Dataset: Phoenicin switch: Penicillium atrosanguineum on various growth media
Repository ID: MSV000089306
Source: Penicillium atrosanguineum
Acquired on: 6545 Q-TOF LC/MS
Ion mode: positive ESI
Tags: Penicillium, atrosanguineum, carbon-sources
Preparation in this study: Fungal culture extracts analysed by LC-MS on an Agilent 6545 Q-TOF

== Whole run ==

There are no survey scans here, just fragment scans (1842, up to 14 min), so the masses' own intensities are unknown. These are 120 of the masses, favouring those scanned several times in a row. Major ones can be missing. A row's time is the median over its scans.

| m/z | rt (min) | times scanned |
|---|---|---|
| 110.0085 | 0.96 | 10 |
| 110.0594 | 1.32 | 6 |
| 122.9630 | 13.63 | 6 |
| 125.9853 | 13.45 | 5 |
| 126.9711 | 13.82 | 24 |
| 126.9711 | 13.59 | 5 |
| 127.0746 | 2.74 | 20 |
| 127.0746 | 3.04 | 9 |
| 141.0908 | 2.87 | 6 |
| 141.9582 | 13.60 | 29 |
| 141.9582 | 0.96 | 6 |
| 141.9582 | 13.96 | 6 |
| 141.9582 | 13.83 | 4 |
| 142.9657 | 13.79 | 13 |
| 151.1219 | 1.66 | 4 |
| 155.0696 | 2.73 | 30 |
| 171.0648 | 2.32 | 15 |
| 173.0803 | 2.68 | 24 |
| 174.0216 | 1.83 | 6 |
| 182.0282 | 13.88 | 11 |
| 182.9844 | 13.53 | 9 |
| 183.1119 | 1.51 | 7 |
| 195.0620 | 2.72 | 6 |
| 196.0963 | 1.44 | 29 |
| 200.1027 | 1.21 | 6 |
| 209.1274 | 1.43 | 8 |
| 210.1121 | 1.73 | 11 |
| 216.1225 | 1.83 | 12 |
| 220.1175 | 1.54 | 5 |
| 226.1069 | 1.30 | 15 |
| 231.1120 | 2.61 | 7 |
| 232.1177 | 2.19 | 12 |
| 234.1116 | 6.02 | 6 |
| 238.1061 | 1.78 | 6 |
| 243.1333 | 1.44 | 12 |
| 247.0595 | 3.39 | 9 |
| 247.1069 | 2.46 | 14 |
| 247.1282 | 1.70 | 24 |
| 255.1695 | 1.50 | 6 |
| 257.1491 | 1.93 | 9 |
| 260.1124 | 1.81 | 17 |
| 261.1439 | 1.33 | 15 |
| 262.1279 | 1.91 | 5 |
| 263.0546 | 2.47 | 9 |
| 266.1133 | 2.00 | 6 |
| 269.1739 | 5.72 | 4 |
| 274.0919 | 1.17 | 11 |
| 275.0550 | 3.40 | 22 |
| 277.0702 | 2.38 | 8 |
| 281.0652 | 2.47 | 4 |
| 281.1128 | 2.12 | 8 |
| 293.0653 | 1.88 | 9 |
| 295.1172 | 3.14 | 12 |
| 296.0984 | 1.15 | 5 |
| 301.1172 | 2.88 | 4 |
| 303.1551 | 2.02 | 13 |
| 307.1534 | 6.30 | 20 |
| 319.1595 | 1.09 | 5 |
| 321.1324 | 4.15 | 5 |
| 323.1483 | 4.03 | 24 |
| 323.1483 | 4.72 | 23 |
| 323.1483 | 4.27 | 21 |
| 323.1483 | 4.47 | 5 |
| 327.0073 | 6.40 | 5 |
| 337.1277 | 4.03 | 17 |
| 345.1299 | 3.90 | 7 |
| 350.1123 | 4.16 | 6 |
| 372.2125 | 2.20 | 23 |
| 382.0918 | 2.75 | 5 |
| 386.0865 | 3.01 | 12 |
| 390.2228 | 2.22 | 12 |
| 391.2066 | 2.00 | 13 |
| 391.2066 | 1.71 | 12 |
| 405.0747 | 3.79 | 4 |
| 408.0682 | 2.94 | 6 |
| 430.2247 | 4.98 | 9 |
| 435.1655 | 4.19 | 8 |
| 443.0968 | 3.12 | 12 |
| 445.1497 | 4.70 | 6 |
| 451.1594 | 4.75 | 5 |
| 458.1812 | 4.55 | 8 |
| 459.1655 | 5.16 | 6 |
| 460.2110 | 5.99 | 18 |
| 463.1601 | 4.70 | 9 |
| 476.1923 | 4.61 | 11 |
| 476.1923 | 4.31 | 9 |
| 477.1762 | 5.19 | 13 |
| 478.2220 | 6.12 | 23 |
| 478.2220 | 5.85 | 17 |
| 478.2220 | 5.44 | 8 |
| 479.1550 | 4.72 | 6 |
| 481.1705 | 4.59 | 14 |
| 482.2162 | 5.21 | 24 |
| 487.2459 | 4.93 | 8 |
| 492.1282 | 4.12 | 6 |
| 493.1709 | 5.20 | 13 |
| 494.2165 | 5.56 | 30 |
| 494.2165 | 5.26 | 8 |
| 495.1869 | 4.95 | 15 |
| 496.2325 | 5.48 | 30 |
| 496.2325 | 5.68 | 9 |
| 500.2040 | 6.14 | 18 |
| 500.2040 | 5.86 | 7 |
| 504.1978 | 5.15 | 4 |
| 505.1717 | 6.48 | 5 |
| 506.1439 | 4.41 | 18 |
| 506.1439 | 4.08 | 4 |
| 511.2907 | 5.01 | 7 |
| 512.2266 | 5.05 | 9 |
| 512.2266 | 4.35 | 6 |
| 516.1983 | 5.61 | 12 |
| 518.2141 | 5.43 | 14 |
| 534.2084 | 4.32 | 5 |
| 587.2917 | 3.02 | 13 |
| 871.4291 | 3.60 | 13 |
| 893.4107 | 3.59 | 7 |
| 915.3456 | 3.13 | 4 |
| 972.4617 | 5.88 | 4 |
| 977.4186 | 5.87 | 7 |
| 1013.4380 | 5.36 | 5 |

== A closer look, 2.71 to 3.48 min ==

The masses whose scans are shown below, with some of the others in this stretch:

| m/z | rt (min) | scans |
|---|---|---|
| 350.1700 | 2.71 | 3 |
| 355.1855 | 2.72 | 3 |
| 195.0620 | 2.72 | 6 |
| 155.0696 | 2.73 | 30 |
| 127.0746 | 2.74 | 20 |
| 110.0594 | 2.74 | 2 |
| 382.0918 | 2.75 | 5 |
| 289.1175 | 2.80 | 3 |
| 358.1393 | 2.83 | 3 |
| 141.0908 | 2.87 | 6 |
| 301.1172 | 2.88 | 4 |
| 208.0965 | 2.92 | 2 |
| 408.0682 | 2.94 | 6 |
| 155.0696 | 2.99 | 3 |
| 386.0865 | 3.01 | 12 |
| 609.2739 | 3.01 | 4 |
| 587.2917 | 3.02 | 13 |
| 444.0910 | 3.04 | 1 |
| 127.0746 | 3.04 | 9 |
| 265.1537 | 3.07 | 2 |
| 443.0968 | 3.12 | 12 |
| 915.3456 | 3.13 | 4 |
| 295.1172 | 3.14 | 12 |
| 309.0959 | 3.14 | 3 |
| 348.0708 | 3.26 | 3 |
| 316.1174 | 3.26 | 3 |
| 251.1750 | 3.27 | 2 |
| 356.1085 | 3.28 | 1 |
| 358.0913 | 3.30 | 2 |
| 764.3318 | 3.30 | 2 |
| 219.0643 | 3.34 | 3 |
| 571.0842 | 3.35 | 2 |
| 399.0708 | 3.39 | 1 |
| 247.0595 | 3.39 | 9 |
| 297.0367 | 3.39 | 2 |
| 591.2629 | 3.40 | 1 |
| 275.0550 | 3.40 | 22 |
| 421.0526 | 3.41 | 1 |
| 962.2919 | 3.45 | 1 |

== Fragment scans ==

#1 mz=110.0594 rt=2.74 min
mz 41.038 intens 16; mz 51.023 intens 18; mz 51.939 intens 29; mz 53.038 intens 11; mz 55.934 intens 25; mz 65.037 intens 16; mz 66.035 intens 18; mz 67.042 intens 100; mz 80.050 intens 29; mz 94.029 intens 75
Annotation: C6H8NO+; most likely C6H7NO as [M+H]+. No structure assigned.
Ranked candidates for C6H7NO [M+H]+:
- 6-Methyl-3-hydroxypyridine, Cc1ccc(O)cn1 (0.17)
- other (0.83)
Fragment ions:
- 94.029 C5H4NO+ (CH4 lost)
- 80.050 C5H6N+ (CH2O lost)
- 66.035 C4H4N+ (C2H4O lost)
- 53.038 C4H5+ (C2H3NO lost)
- 51.023 C4H3+ (C2H5NO lost)
- 41.038 C3H5+ (C3H3NO lost)

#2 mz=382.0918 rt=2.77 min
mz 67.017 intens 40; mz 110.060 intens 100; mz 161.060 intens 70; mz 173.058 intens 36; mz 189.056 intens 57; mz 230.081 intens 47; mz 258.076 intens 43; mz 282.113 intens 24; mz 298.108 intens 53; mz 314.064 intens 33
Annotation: Formula candidates: C15H21NNaO7S+ 0.08.

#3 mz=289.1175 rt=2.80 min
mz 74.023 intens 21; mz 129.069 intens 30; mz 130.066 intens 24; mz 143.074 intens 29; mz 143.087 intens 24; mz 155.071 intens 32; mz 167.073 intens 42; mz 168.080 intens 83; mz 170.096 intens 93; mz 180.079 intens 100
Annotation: C15H17N2O4+; most likely C15H16N2O4 as [M+H]+. No structure assigned.
Ranked candidates for C15H16N2O4 [M+H]+:
- O=C(O)CCC1NC(C(=O)O)Cc2c1[nH]c1ccccc21 (0.39)
- O=C(O)CCC1(C(=O)O)NCCc2c1[nH]c1ccccc21 (0.07)
- other (0.54)
Fragment ions:
- 180.079 C10H12O3+•
- 170.096 C12H12N+
- 168.080 C12H10N+
- 167.073 C12H9N+•
- 155.071 C8H11O3+
- 143.074 C10H9N+•
- 130.066 C9H8N+
- 129.069 C10H9+
- 74.023 C2H4NO2+

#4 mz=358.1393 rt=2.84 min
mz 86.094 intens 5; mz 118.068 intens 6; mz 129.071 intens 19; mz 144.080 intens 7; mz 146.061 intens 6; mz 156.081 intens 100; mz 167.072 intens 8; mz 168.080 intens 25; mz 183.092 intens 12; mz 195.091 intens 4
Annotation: Best ion formula, uncertain: C18H20N3O5+.
Fragment ions:
- 195.091 C13H11N2+
- 183.092 C12H11N2+
- 168.080 C12H10N+
- 156.081 C11H10N+
- 146.061 C9H8NO+
- 144.080 C10H10N+
- 129.071 C10H9+

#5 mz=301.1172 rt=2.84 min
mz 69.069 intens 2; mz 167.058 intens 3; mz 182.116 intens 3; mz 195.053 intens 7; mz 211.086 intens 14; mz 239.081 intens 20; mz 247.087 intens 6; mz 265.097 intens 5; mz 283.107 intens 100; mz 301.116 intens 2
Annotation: Tentatively 3,4,5-trihydroxy-1-(9H-pyrido[3,4-b]indol-1-yl)pentan-1-one, O=C(CC(O)C(O)CO)c1nccc2c1[nH]c1ccccc12 (C16H16N2O4, [M+H]+).
Ranked candidates for C16H16N2O4 [M+H]+:
- 3,4,5-trihydroxy-1-(9H-pyrido[3,4-b]indol-1-yl)pentan-1-one, O=C(CC(O)C(O)CO)c1nccc2c1[nH]c1ccccc12 (0.62)
- 3,4,5-trihydroxy-2-(9H-pyrido[3,4-b]indol-1-yl)pentanal, O=CC(c1nccc2c1[nH]c1ccccc12)C(O)C(O)CO (0.03)
- other (0.35)
Fragment ions:
- 301.116 precursor
- 283.107 C16H15N2O3+ (H2O lost)
- 265.097 C16H13N2O2+ (2 H2O lost)
- 247.087 C16H11N2O+ (3 H2O lost)
- 239.081 C14H11N2O2+ (C2H6O2 lost)
- 211.086 C13H11N2O+ (C3H6O3 lost)

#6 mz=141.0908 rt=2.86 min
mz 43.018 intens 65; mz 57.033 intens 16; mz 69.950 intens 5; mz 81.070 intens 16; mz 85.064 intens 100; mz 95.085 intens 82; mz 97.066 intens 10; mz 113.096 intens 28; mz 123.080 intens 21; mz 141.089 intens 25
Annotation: Composition C8H13O2+; not identified further.
Fragment ions:
- 123.080 C8H11O+ (H2O lost)
- 113.096 C7H13O+ (CO lost)
- 97.066 C6H9O+ (C2H4O lost)
- 95.085 C7H11+ (CH2O2 lost)
- 85.064 C5H9O+ (C3H4O lost)
- 81.070 C6H9+ (C2H4O2 lost)
- 57.033 C3H5O+ (C5H8O lost)
- 43.018 C2H3O+ (C6H10O lost)

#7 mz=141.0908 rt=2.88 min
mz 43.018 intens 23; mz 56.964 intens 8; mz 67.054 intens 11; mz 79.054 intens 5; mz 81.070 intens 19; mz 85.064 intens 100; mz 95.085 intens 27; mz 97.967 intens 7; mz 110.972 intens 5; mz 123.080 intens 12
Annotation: Composition C8H13O2+; not identified further.
Fragment ions:
- 123.080 C8H11O+ (H2O lost)
- 95.085 C7H11+ (CH2O2 lost)
- 85.064 C5H9O+ (C3H4O lost)
- 81.070 C6H9+ (C2H4O2 lost)
- 79.054 C6H7+ (C2H6O2 lost)
- 67.054 C5H7+ (C3H6O2 lost)
- 43.018 C2H3O+ (C6H10O lost)

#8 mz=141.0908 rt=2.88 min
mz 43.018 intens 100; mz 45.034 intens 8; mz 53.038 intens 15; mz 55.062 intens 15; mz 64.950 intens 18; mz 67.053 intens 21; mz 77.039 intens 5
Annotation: C8H13O2+; most likely C8H12O2 as [M+H]+. No structure assigned.
Ranked candidates for C8H12O2 [M+H]+:
- Ethyl 2-methyl-3,4-pentadienoate, C=C=CC(C)C(=O)OCC (0.35)
- ethyl sorbate, CC=CC=CC(=O)OCC (0.08)
- other (0.57)
Fragment ions:
- 77.039 C6H5+
- 67.053 C5H7+ (C3H6O2 lost)
- 53.038 C4H5+ (C4H8O2 lost)
- 45.034 C2H5O+ (C6H8O lost)
- 43.018 C2H3O+ (C6H10O lost)

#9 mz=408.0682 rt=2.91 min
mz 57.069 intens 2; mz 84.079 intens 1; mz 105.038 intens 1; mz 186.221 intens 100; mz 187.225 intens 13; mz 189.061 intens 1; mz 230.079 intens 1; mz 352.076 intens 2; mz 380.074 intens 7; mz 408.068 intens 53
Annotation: Best ion formula, uncertain: C19H15NNaO8+. This ion alone may not settle the call. Some main peaks are unassigned, so the spectrum may be mixed.

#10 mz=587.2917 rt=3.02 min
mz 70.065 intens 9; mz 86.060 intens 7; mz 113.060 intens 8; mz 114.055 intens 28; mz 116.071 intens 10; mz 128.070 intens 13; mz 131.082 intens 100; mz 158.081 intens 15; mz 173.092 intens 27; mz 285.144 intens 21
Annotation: Composition C26H43N4O11+; not identified further. A better scan would help confirm this.
Fragment ions:
- 285.144 C13H21N2O5+
- 173.092 C7H13N2O3+
- 158.081 C7H12NO3+
- 131.082 C5H11N2O2+
- 128.070 C6H10NO2+
- 116.071 C5H10NO2+
- 114.055 C5H8NO2+
- 113.060 C6H9O2+
- 86.060 C4H8NO+
- 70.065 C4H8N+

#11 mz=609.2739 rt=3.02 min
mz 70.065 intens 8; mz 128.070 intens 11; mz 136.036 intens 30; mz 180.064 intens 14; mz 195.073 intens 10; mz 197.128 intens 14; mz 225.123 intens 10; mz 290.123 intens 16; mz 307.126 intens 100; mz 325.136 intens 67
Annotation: C26H42N4NaO11+; most likely C26H42N4O11 as [M+Na]+. No structure assigned.
Ranked candidates for C26H42N4O11 [M+Na]+:
- CC(=O)NC(CCCN(O)C(=O)C=C(C)CCOC(=O)C(CCCN(O)C(=O)C=C(C)CCO)NC(C)=O)C(=O)O (in silico) (0.22)
- other (0.78)
Fragment ions:
- 225.123 C11H17N2O3+
- 197.128 C10H17N2O2+
- 180.064 C7H11NNaO3+
- 128.070 C6H10NO2+
- 70.065 C4H8N+

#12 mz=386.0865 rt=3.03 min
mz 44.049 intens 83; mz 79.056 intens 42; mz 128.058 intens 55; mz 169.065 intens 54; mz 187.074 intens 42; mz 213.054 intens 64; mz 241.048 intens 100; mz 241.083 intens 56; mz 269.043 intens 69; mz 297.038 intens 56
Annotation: Best ion formula, uncertain: C19H16NO8+.
Ranked candidates for C19H15NO8 [M+H]+:
- O=C(O)CN(CC(=O)O)Cc1cc2c(c(O)c1O)C(=O)c1ccccc1C2=O (0.47)
- other (0.53)
Fragment ions:
- 297.038 C16H9O6+ (C3H7NO2 lost)
- 269.043 C15H9O5+
- 213.054 C13H9O3+
- 187.074 C12H11O2+
- 169.065 C12H9O+
- 44.049 C2H6N+

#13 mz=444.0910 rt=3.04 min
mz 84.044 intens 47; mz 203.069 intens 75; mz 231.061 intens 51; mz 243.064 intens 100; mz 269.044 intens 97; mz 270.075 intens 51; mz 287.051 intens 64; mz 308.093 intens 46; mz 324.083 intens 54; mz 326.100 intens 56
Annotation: Small ions: 84.044 C4H6NO+.

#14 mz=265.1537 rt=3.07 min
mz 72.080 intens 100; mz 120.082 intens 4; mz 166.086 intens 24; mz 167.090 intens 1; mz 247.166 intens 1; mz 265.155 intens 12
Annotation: Tentatively Valylphenylalanine, CC(C)C(N)C(=O)NC(Cc1ccccc1)C(=O)O or a related isomer (C14H20N2O3, [M+H]+).
Fragment ions:
- 265.155 precursor
- 166.086 C9H12NO2+ (C5H9NO lost)
- 72.080 C4H10N+

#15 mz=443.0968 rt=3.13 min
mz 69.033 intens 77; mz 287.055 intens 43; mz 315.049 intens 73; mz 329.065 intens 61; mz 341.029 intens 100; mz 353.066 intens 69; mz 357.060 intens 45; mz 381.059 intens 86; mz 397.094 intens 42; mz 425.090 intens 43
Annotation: C22H19O10+; most likely C22H18O10 as [M+H]+. No structure assigned.
Fragment ions:
- 397.094 C21H17O8+ (CH2O2 lost)
- 381.059 C20H13O8+ (C2H6O2 lost)
- 357.060 C18H13O8+ (C4H6O2 lost)
- 353.066 C19H13O7+ (C3H6O3 lost)
- 341.029 C17H9O8+
- 329.065 C17H13O7+
- 315.049 C16H11O7+
- 287.055 C15H11O6+
- 69.033 C4H5O+

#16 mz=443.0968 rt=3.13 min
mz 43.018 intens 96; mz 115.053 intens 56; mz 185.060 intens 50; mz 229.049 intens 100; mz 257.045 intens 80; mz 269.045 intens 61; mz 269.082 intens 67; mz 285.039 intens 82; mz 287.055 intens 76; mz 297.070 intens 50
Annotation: Best ion formula, uncertain: C22H19O10+.
Fragment ions:
- 287.055 C15H11O6+
- 285.039 C15H9O6+
- 269.082 C16H13O4+
- 269.045 C15H9O5+
- 257.045 C14H9O5+
- 229.049 C13H9O4+
- 185.060 C12H9O2+
- 43.018 C2H3O+

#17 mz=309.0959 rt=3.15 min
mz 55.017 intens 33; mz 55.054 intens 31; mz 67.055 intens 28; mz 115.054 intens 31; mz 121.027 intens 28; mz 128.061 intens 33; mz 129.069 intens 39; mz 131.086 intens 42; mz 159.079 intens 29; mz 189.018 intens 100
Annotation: Small ions: 131.086 C10H11+, 67.055 C5H7+, 55.054 C4H7+, 55.017 C3H3O+.

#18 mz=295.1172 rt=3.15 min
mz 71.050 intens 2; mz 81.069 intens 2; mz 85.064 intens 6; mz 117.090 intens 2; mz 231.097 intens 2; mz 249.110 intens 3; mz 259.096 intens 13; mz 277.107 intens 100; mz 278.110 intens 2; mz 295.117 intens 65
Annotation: C15H19O6+; most likely C15H18O6 as [M+H]+. No structure assigned.
Fragment ions:
- 295.117 precursor
- 277.107 C15H17O5+ (H2O lost)
- 259.096 C15H15O4+ (2 H2O lost)
- 85.064 C5H9O+

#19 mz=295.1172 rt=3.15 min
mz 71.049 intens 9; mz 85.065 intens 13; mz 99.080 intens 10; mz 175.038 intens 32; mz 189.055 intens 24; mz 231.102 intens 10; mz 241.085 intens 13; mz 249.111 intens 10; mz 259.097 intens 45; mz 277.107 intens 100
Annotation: C15H19O6+; most likely C15H18O6 as [M+H]+. No structure assigned.
Fragment ions:
- 277.107 C15H17O5+ (H2O lost)
- 259.097 C15H15O4+ (2 H2O lost)
- 249.111 C14H17O4+ (CH2O2 lost)
- 241.085 C15H13O3+ (3 H2O lost)
- 231.102 C14H15O3+ (CH2O2 + H2O lost)
- 189.055 C11H9O3+
- 175.038 C10H7O3+
- 99.080 C6H11O+
- 85.065 C5H9O+
- 71.049 C4H7O+

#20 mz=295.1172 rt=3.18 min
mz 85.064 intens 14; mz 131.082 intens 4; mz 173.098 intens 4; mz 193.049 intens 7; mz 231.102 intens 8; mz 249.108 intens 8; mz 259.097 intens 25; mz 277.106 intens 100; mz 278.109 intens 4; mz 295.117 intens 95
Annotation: C15H19O6+; most likely C15H18O6 as [M+H]+. No structure assigned.
Fragment ions:
- 295.117 precursor
- 277.106 C15H17O5+ (H2O lost)
- 259.097 C15H15O4+ (2 H2O lost)
- 231.102 C14H15O3+ (CH2O2 + H2O lost)
- 193.049 C10H9O4+
- 85.064 C5H9O+

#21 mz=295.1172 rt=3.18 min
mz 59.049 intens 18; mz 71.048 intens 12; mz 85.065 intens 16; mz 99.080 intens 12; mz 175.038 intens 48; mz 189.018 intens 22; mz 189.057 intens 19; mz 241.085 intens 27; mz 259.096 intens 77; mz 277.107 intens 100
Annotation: C15H19O6+; most likely C15H18O6 as [M+H]+. No structure assigned.
Fragment ions:
- 277.107 C15H17O5+ (H2O lost)
- 259.096 C15H15O4+ (2 H2O lost)
- 241.085 C15H13O3+ (3 H2O lost)
- 175.038 C10H7O3+
- 99.080 C6H11O+
- 85.065 C5H9O+
- 59.049 C3H7O+

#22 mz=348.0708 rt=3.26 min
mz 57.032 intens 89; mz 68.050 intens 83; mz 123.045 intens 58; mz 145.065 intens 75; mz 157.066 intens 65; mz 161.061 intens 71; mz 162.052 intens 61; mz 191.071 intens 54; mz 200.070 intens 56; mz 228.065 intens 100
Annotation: Best ion formula, uncertain: C16H14NO8+. A better scan would help confirm this.
Fragment ions:
- 228.065 C13H10NO3+
- 200.070 C12H10NO2+
- 191.071 C11H11O3+
- 145.065 C10H9O+
- 123.045 C7H7O2+
- 68.050 C4H6N+
- 57.032 C3H5O+

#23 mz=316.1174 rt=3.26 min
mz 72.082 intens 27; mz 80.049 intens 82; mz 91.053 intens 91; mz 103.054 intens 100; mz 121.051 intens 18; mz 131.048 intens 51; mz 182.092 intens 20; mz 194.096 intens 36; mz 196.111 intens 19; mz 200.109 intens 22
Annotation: Best ion formula, uncertain: C17H18NO5+. A better scan would help confirm this.

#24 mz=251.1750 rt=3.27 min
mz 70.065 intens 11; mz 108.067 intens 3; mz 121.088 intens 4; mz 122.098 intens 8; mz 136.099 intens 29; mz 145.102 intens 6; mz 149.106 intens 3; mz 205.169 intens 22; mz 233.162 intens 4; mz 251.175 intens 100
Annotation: C14H23N2O2+; most likely C14H22N2O2 as [M+H]+. No structure assigned.
Fragment ions:
- 251.175 precursor
- 205.169 C13H21N2+ (CH2O2 lost)
- 136.099 C8H12N2+•
- 121.088 C8H11N+•
- 70.065 C4H8N+

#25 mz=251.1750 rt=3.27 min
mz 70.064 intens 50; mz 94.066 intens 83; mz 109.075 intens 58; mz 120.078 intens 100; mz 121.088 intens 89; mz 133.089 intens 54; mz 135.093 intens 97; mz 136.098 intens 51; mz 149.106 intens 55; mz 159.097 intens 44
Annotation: C14H23N2O2+; most likely C14H22N2O2 as [M+H]+. No structure assigned.
Fragment ions:
- 121.088 C8H11N+•
- 109.075 C6H9N2+
- 94.066 C6H8N+

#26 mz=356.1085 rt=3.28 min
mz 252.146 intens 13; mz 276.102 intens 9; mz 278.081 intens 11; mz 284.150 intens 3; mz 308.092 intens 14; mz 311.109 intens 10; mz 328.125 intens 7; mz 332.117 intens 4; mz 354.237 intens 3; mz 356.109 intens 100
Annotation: Formula candidates: C12H23NO9P+ 0.21.

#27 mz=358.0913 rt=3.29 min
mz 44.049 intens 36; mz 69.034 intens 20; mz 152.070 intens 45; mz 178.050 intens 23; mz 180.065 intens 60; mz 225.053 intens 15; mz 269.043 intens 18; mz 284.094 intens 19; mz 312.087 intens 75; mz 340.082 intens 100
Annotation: C18H16NO7+; most likely C18H15NO7 as [M+H]+. No structure assigned.
Fragment ions:
- 340.082 C18H14NO6+ (H2O lost)
- 312.087 C17H14NO5+ (CH2O2 lost)
- 269.043 C15H9O5+ (C3H7NO2 lost)
- 180.065 C9H10NO3+
- 178.050 C9H8NO3+
- 152.070 C8H10NO2+
- 69.034 C4H5O+
- 44.049 C2H6N+

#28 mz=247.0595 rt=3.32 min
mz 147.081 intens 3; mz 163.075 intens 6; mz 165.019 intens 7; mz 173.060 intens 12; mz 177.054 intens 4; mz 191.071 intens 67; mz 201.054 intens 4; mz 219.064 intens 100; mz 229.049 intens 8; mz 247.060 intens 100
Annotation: Composition C13H11O5+; not identified further.
Fragment ions:
- 247.060 precursor
- 229.049 C13H9O4+ (H2O lost)
- 219.064 C12H11O4+ (CO lost)
- 191.071 C11H11O3+ (C2O2 lost)
- 173.060 C11H9O2+ (C2H2O3 lost)
- 165.019 C8H5O4+ (C5H6O lost)
- 163.075 C10H11O2+ (C3O3 lost)

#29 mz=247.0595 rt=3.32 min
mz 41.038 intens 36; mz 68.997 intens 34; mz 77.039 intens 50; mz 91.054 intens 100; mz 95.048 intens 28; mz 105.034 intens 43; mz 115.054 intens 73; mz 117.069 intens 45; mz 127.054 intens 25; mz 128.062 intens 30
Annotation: Best ion formula, uncertain: C13H11O5+.
Fragment ions:
- 128.062 C10H8+•
- 127.054 C10H7+
- 115.054 C9H7+
- 105.034 C7H5O+
- 95.048 C6H7O+
- 91.054 C7H7+
- 77.039 C6H5+
- 68.997 C3HO2+
- 41.038 C3H5+

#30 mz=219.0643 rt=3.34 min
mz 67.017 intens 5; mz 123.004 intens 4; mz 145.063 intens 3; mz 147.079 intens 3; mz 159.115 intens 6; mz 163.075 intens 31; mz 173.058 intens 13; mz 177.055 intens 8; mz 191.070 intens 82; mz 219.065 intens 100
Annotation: Composition C12H11O4+; not identified further.
Fragment ions:
- 219.065 precursor
- 191.070 C11H11O3+ (CO lost)
- 177.055 C10H9O3+ (C2H2O lost)
- 163.075 C10H11O2+ (C2O2 lost)
- 67.017 C4H3O+

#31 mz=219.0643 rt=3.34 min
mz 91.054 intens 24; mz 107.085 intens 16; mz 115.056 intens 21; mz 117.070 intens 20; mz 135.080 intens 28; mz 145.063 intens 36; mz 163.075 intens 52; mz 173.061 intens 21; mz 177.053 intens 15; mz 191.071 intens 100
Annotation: Composition C12H11O4+; not identified further.
Fragment ions:
- 191.071 C11H11O3+ (CO lost)
- 173.061 C11H9O2+ (CH2O2 lost)
- 163.075 C10H11O2+ (C2O2 lost)
- 135.080 C9H11O+ (C3O3 lost)
- 117.070 C9H9+
- 91.054 C7H7+

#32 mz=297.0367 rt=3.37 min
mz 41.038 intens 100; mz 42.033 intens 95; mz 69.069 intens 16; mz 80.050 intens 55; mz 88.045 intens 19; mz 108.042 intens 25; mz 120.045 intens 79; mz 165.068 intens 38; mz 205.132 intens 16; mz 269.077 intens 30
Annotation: Best ion formula, uncertain: C14H10NaO6+. This ion alone may not settle the call. Some main peaks are unassigned, so the spectrum may be mixed.

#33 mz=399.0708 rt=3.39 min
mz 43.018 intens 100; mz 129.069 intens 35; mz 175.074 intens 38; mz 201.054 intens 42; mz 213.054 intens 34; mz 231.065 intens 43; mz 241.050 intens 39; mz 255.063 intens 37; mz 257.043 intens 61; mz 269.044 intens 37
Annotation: C20H15O9+; most likely C20H14O9 as [M+H]+. No structure assigned.
Fragment ions:
- 269.044 C15H9O5+
- 257.043 C14H9O5+
- 241.050 C14H9O4+
- 231.065 C13H11O4+
- 213.054 C13H9O3+
- 201.054 C12H9O3+
- 43.018 C2H3O+

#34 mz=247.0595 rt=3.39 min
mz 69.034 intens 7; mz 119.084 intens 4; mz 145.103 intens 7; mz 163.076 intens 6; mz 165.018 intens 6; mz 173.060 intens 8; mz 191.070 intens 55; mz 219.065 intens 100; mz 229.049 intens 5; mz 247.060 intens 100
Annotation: Composition C13H11O5+; not identified further.
Fragment ions:
- 247.060 precursor
- 229.049 C13H9O4+ (H2O lost)
- 219.065 C12H11O4+ (CO lost)
- 191.070 C11H11O3+ (C2O2 lost)
- 173.060 C11H9O2+ (C2H2O3 lost)
- 165.018 C8H5O4+ (C5H6O lost)
- 163.076 C10H11O2+ (C3O3 lost)
- 69.034 C4H5O+

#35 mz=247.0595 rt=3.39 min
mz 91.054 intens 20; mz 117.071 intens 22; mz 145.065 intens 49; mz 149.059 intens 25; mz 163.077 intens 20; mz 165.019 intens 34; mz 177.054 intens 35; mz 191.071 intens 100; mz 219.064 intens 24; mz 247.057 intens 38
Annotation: Composition C13H11O5+; not identified further. A better scan would help confirm this.
Fragment ions:
- 191.071 C11H11O3+ (C2O2 lost)
- 177.054 C10H9O3+ (C3H2O2 lost)
- 165.019 C8H5O4+ (C5H6O lost)
- 149.059 C9H9O2+ (C4H2O3 lost)
- 145.065 C10H9O+
- 91.054 C7H7+

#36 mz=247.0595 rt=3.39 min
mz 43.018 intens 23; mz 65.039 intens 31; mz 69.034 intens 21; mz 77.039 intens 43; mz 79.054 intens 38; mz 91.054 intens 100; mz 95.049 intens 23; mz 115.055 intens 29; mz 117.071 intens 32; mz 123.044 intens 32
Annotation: C13H11O5+; most likely C13H10O5 as [M+H]+. No structure assigned.
Ranked candidates for C13H10O5 [M+H]+:
- 7,8-dihydroxy-3,9-dimethylpyrano[4,3-b][1]benzofuran-1-one, Cc1cc2oc3cc(O)c(O)c(C)c3c2c(=O)o1 (0.09)
- 6,7-dihydroxy-3,8-dimethylpyrano[4,3-b][1]benzofuran-1-one, Cc1cc2oc3c(O)c(O)c(C)cc3c2c(=O)o1 (0.05)
- Citromycin, Cc1cc(=O)c2c(o1)-c1cc(O)c(O)cc1OC2 (0.03)
- other (0.83)
Fragment ions:
- 123.044 C7H7O2+
- 117.071 C9H9+
- 115.055 C9H7+
- 95.049 C6H7O+
- 91.054 C7H7+
- 79.054 C6H7+
- 77.039 C6H5+
- 69.034 C4H5O+
- 65.039 C5H5+
- 43.018 C2H3O+

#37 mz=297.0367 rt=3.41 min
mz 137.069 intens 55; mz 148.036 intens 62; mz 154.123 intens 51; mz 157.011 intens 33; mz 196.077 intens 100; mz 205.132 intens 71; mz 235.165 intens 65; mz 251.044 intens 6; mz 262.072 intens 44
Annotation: Best ion formula, uncertain: C14H10NaO6+. This ion alone may not settle the call. Some main peaks are unassigned, so the spectrum may be mixed.

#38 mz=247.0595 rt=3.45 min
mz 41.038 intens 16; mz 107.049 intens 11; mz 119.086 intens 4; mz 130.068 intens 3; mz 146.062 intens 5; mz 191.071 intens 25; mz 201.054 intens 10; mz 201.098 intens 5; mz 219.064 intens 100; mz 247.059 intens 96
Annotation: Composition C13H11O5+; not identified further.
Fragment ions:
- 247.059 precursor
- 219.064 C12H11O4+ (CO lost)
- 201.054 C12H9O3+ (CH2O2 lost)
- 191.071 C11H11O3+ (C2O2 lost)
- 107.049 C7H7O+
- 41.038 C3H5+

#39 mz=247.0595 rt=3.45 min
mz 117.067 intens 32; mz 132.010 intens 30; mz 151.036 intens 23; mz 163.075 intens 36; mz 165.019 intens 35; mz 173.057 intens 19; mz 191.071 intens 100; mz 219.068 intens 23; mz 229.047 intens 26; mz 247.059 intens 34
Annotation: Composition C13H11O5+; not identified further.

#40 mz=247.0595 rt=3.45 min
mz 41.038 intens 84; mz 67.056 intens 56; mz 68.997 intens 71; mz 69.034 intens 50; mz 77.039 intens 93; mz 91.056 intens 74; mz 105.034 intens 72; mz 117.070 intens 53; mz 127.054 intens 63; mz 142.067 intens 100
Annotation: C13H11O5+; most likely C13H10O5 as [M+H]+. No structure assigned.
Ranked candidates for C13H10O5 [M+H]+:
- 7,8-dihydroxy-3,9-dimethylpyrano[4,3-b][1]benzofuran-1-one, Cc1cc2oc3cc(O)c(O)c(C)c3c2c(=O)o1 (0.25)
- Citromycin, Cc1cc(=O)c2c(o1)-c1cc(O)c(O)cc1OC2 (0.11)
- 6,7-dihydroxy-3,8-dimethylpyrano[4,3-b][1]benzofuran-1-one, Cc1cc2oc3c(O)c(O)c(C)cc3c2c(=O)o1 (0.09)
- 7,9-dihydroxy-4-methyl-10H-pyrano[3,2-b]chromen-2-one, Cc1cc(=O)oc2c1Oc1cc(O)cc(O)c1C2 (0.06)
- hispidin, O=c1cc(O)cc(C=Cc2ccc(O)c(O)c2)o1 (0.06)
- other (0.43)
Fragment ions:
- 127.054 C10H7+
- 117.070 C9H9+
- 105.034 C7H5O+
- 77.039 C6H5+
- 69.034 C4H5O+
- 68.997 C3HO2+
- 41.038 C3H5+

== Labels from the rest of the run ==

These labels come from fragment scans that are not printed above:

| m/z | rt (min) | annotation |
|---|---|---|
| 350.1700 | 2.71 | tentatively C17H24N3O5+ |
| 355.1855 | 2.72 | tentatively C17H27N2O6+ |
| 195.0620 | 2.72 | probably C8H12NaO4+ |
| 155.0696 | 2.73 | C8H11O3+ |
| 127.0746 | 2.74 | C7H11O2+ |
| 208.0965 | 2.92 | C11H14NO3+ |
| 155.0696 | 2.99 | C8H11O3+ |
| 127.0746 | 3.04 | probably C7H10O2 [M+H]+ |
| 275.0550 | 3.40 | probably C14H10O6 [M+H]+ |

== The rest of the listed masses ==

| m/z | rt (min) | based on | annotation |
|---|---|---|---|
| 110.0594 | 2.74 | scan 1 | probably C6H7NO [M+H]+ |
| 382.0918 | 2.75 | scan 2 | not assigned |
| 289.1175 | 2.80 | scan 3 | probably C15H16N2O4 [M+H]+ |
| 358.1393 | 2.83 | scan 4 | tentatively C18H20N3O5+ |
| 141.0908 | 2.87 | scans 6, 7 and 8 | probably C8H12O2 [M+H]+ |
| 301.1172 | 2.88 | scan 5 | tentatively 3,4,5-trihydroxy-1-(9H-pyrido[3,4-b]indol-1-yl)pentan-1-one, C16H16N2O4 [M+H]+ |
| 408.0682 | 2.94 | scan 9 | tentatively C19H15NNaO8+ (the spectrum may be mixed) |
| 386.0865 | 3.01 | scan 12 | tentatively C19H16NO8+ |
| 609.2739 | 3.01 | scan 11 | probably C26H42N4O11 [M+Na]+ |
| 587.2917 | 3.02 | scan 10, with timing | probably [M+H]+ of the molecule that gives 609.2739 (C26H42N4O11) |
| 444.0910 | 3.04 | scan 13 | not assigned |
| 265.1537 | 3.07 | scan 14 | tentatively Valylphenylalanine or an isomer, C14H20N2O3 [M+H]+ |
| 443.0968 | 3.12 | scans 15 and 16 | probably C22H18O10 [M+H]+ |
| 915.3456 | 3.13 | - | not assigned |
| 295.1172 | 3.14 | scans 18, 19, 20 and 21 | probably C15H18O6 [M+H]+ |
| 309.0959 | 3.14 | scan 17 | not assigned |
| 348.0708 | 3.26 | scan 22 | tentatively C16H14NO8+ |
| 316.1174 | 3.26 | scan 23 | tentatively C17H18NO5+ |
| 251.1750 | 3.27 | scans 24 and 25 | probably C14H22N2O2 [M+H]+ |
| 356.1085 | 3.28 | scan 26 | not assigned |
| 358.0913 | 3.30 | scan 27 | probably C18H15NO7 [M+H]+ |
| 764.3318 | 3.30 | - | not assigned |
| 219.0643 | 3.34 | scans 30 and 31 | C12H11O4+ |
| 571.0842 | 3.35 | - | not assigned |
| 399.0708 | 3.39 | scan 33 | probably C20H14O9 [M+H]+ |
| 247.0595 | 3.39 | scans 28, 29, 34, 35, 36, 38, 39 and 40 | probably C13H10O5 [M+H]+ |
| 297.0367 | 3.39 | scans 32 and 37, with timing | probably [M+Na]+ of the molecule that gives 275.0550 (C14H10O6) |
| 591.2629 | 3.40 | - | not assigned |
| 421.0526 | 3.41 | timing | probably [M+Na]+ of the molecule that gives 399.0708 (C20H14O9) |
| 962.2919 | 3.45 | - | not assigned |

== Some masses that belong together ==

- At 3.01 min, 2 masses probably come from one molecule, C26H42N4O11: 609.2739 [M+Na]+ and 587.2917 [M+H]+.
- At 3.39 min, 2 masses probably come from one molecule, C20H14O9: 399.0708 [M+H]+ and 421.0526 [M+Na]+.
- At 3.40 min, 2 masses probably come from one molecule, C14H10O6: 275.0550 [M+H]+ and 297.0367 [M+Na]+.